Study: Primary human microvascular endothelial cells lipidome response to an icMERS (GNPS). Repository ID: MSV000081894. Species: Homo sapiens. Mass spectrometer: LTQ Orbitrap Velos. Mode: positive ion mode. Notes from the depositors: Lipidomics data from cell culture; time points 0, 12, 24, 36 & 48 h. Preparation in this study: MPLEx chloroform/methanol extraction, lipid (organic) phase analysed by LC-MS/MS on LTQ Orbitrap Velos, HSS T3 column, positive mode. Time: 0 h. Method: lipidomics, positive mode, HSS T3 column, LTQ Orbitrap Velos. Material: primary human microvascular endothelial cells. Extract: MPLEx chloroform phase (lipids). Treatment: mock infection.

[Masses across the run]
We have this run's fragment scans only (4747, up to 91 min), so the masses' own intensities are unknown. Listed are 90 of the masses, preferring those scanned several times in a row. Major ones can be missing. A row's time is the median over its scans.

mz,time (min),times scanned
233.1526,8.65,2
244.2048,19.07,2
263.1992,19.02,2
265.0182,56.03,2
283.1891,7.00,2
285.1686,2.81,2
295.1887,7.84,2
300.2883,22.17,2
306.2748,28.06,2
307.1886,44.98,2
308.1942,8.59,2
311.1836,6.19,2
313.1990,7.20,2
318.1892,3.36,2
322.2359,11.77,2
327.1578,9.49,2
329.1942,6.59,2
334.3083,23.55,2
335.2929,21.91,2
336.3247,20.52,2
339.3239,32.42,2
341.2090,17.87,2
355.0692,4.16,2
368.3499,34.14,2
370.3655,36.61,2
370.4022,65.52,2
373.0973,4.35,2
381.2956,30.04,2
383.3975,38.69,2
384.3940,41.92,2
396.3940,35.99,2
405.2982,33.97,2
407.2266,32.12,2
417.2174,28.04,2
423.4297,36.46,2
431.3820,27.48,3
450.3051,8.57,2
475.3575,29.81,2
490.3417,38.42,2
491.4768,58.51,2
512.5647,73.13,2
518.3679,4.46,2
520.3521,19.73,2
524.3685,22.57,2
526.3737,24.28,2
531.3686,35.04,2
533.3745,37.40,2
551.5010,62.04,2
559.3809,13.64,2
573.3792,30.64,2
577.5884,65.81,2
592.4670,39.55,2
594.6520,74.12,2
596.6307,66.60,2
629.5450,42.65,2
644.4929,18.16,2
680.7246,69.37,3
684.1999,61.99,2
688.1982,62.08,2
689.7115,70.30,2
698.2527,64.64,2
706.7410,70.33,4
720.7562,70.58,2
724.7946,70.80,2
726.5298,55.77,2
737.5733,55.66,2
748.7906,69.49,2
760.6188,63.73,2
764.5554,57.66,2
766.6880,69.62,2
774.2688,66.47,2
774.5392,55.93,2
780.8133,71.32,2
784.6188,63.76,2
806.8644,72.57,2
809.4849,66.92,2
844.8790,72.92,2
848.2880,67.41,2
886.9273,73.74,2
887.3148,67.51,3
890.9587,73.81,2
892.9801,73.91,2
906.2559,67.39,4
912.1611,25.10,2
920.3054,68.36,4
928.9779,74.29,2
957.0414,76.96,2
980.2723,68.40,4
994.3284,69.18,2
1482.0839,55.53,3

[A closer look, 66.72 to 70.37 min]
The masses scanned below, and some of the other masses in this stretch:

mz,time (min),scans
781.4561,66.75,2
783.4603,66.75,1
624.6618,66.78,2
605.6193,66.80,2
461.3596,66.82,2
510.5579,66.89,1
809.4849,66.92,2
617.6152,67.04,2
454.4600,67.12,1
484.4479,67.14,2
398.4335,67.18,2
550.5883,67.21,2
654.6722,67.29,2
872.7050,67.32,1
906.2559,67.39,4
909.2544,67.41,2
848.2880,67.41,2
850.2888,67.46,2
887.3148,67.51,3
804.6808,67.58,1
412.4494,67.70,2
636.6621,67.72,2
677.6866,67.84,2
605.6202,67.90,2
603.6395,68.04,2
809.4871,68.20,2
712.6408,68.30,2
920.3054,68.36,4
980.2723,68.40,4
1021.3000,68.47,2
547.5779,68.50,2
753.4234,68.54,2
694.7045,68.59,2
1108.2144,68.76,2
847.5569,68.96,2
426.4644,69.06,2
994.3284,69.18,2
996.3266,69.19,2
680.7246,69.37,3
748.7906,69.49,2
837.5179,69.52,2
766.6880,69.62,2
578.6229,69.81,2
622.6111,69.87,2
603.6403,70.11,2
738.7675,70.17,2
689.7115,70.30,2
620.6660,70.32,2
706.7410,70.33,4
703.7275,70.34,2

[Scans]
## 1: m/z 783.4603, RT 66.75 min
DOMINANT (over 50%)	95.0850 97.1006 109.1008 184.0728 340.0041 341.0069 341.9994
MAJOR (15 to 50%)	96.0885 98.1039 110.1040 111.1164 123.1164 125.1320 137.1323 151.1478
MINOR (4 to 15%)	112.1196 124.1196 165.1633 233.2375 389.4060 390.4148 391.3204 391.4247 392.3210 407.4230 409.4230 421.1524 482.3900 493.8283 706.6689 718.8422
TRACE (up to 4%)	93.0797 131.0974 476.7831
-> Low-mass fragments fit 165.1633 C12H21+, 151.1478 C11H19+, 137.1323 C10H17+, 125.1320 C9H17+, 123.1164 C9H15+, 111.1164 C8H15+, 109.1008 C8H13+, 97.1006 C7H13+, 95.0850 C7H11+.

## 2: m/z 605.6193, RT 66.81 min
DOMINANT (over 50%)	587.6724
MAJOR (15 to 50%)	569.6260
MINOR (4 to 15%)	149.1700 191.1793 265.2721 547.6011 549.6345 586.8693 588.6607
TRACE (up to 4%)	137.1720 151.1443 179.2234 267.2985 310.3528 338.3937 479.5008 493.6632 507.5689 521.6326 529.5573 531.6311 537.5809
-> Tentative composition C41H81O2+. A better scan would help confirm this.

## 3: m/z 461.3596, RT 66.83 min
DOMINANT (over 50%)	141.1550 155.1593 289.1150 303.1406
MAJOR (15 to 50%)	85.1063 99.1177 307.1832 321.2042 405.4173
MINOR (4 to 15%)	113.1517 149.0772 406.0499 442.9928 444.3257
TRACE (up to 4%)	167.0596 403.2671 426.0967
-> Composition C29H49O4+; not identified further. A better scan would help confirm this. Much of the strong signal is not assigned to this ion.

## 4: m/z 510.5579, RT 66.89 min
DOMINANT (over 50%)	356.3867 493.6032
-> Composition C34H72NO+; not identified further. A better scan would help confirm this.

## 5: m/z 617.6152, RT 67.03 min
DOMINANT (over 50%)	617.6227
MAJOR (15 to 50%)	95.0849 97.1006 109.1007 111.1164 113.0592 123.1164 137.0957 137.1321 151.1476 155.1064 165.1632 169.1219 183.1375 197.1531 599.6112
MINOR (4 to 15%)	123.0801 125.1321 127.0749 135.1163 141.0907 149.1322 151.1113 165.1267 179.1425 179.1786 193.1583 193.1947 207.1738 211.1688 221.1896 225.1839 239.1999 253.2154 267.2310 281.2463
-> Low-mass fragments fit 169.1219 C10H17O2+, 165.1632 C12H21+, 155.1064 C9H15O2+, 151.1476 C11H19+, 151.1113 C10H15O+, 149.1322 C11H17+, 141.0907 C8H13O2+, 137.1321 C10H17+, 137.0957 C9H13O+, 135.1163 C10H15+, 127.0749 C7H11O2+, 125.1321 C9H17+, 123.1164 C9H15+, 123.0801 C8H11O+, 113.0592 C6H9O2+, 111.1164 C8H15+, 109.1007 C8H13+, 97.1006 C7H13+, 95.0849 C7H11+.

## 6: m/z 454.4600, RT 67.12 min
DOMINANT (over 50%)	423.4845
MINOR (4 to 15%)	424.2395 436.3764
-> Tentative composition C29H60NO2+. Much of the strong signal is not assigned to this ion.

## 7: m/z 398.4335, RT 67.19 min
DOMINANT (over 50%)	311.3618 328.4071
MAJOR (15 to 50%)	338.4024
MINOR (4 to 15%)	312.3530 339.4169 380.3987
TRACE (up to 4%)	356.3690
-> Composition C26H56NO+; not identified further. A better scan would help confirm this.

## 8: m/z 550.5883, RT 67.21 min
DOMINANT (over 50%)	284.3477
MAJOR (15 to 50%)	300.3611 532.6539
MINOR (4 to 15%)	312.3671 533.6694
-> Tentative composition C37H76NO+. A better scan would help confirm this.

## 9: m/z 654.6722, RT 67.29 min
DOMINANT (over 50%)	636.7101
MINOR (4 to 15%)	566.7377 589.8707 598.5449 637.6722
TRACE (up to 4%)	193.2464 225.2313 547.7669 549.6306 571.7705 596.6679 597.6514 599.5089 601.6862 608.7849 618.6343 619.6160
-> Reads as inorganic or metal-containing ion.

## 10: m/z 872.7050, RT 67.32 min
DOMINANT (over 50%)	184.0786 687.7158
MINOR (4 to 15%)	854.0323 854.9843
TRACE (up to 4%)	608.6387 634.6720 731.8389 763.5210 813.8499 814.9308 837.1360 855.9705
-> Tentative composition C50H99NO8P+. A better scan would help confirm this. Much of the strong signal is not assigned to this ion.

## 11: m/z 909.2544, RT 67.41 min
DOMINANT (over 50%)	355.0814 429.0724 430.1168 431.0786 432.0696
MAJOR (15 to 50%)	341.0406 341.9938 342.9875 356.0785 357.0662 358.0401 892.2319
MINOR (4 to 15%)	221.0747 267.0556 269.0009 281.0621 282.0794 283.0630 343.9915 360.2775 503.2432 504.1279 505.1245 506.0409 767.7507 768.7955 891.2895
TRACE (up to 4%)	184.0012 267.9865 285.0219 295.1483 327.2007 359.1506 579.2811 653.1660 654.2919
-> Reads as siloxane background ion. A better scan would help confirm this.

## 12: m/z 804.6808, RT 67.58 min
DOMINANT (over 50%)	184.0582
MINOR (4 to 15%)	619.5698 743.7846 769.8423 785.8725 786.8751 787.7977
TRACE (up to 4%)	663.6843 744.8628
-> Tentative composition C46H95NO7P+. A better scan would help confirm this.

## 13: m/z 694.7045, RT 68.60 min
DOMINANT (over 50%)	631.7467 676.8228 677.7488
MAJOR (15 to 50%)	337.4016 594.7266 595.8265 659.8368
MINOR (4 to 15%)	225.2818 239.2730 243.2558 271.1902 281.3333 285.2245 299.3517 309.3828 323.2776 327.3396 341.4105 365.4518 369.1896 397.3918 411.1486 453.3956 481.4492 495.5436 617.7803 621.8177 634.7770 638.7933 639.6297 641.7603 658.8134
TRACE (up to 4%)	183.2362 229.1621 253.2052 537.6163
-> Tentative composition C45H92NO3+. A better scan would help confirm this.

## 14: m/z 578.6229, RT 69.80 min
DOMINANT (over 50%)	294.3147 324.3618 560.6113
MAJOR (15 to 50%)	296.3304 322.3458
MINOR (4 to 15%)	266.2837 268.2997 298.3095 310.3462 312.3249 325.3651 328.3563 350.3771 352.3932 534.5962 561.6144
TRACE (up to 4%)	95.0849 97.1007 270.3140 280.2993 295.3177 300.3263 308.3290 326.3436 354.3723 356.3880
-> Ion C39H80NO+, likely [M+H]+ of C39H79NO; structure open.
Peaks: m/z 266.2837 C18H36N+; m/z 268.2997 C18H38N+; m/z 294.3147 C20H40N+; m/z 296.3304 C20H42N+; m/z 298.3095 C19H40NO+; m/z 310.3462 C21H44N+; m/z 312.3249 C20H42NO+; m/z 322.3458 C22H44N+; m/z 324.3618 C22H46N+; m/z 328.3563 C21H46NO+; m/z 350.3771 C24H48N+; m/z 352.3932 C24H50N+; m/z 534.5962 C37H76N+; m/z 560.6113 C39H78N+

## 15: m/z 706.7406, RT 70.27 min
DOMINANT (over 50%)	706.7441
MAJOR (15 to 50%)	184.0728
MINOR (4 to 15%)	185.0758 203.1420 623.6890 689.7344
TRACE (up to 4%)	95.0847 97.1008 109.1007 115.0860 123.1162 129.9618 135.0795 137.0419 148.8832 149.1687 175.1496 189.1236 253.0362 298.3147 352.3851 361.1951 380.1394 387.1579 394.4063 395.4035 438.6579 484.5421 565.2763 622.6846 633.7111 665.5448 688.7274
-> Low-mass fragments fit 123.1162 C9H15+, 109.1007 C8H13+, 95.0847 C7H11+.

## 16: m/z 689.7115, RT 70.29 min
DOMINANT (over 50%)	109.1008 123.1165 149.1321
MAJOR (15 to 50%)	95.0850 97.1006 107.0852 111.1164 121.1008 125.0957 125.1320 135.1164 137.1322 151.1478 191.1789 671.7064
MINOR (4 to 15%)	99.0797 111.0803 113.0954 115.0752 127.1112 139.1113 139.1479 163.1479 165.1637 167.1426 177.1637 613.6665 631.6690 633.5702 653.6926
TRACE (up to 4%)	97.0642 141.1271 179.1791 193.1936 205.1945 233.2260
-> Tentative formulas, best first: C47H93O2+ 0.73. Top candidate: [M+H]+ of C47H92O2. Assuming C47H93O2+: assigned ions: 671.7064 C47H91O+, 653.6926 C47H89+, 191.1789 C14H23+, 177.1637 C13H21+, 167.1426 C11H19O+, 165.1637 C12H21+, 163.1479 C12H19+, 151.1478 C11H19+, 149.1321 C11H17+, 139.1479 C10H19+, 139.1113 C9H15O+, 137.1322 C10H17+, 135.1164 C10H15+, 127.1112 C8H15O+, 125.1320 C9H17+, 125.0957 C8H13O+, 123.1165 C9H15+, 121.1008 C9H13+, 115.0752 C6H11O2+, 113.0954 C7H13O+, 111.1164 C8H15+, 111.0803 C7H11O+, 109.1008 C8H13+, 107.0852 C8H11+, 99.0797 C6H11O+, 97.1006 C7H13+, 95.0850 C7H11+.

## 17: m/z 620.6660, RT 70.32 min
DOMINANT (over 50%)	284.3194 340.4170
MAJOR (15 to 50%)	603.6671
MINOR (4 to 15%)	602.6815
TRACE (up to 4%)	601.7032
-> Tentative composition C42H86NO+. Another ion of the same compound would help confirm this.

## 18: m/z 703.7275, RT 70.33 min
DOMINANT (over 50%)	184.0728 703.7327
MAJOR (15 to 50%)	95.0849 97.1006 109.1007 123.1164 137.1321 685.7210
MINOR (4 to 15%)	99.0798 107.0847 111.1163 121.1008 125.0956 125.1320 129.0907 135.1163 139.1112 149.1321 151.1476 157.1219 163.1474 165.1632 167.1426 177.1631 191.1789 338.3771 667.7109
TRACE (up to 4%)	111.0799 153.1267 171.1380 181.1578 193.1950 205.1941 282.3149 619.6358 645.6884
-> Low-mass fragments fit 167.1426 C11H19O+, 165.1632 C12H21+, 163.1474 C12H19+, 157.1219 C9H17O2+, 151.1476 C11H19+, 149.1321 C11H17+, 139.1112 C9H15O+, 137.1321 C10H17+, 135.1163 C10H15+, 129.0907 C7H13O2+, 125.1320 C9H17+, 125.0956 C8H13O+, 123.1164 C9H15+, 121.1008 C9H13+, 111.1163 C8H15+, 109.1007 C8H13+, 107.0847 C8H11+, 97.1006 C7H13+, 95.0849 C7H11+.

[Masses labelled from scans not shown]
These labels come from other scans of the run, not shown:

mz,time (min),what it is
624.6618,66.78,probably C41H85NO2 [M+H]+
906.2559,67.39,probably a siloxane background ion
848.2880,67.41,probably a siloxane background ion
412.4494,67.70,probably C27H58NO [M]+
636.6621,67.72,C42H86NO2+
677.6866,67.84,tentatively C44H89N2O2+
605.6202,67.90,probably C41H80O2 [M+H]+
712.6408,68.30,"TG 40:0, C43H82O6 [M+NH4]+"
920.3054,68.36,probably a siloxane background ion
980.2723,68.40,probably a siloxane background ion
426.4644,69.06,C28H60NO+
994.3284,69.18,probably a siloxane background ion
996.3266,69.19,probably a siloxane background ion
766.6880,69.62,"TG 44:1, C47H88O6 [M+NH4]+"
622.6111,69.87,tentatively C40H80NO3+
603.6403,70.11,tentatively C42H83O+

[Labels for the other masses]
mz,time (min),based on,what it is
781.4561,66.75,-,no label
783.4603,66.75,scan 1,no label
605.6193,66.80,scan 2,tentatively C41H81O2+
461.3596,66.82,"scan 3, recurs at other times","probably C29H49O4+ (the spectrum may be mixed) (perhaps background, or a peak's tail)"
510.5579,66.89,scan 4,probably C34H72NO+
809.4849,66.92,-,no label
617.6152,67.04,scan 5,no label
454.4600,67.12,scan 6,tentatively C29H60NO2+ (the spectrum may be mixed)
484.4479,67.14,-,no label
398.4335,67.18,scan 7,probably C26H56NO+
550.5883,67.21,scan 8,tentatively C37H76NO+
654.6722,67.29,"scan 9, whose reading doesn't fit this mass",no label
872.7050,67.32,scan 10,tentatively C50H99NO8P+ (the spectrum may be mixed)
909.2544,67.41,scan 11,probably a siloxane background ion
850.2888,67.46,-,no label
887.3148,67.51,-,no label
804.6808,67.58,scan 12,tentatively C46H95NO7P+
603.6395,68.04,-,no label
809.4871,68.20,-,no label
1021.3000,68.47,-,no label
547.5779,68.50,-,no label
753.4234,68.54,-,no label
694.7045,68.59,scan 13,tentatively C45H92NO3+
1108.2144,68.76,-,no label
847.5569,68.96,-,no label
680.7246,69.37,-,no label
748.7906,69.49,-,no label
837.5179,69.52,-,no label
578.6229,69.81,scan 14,probably C39H79NO [M+H]+
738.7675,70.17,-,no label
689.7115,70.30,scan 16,no label
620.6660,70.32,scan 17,tentatively C42H86NO+
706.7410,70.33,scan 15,no label
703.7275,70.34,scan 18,no label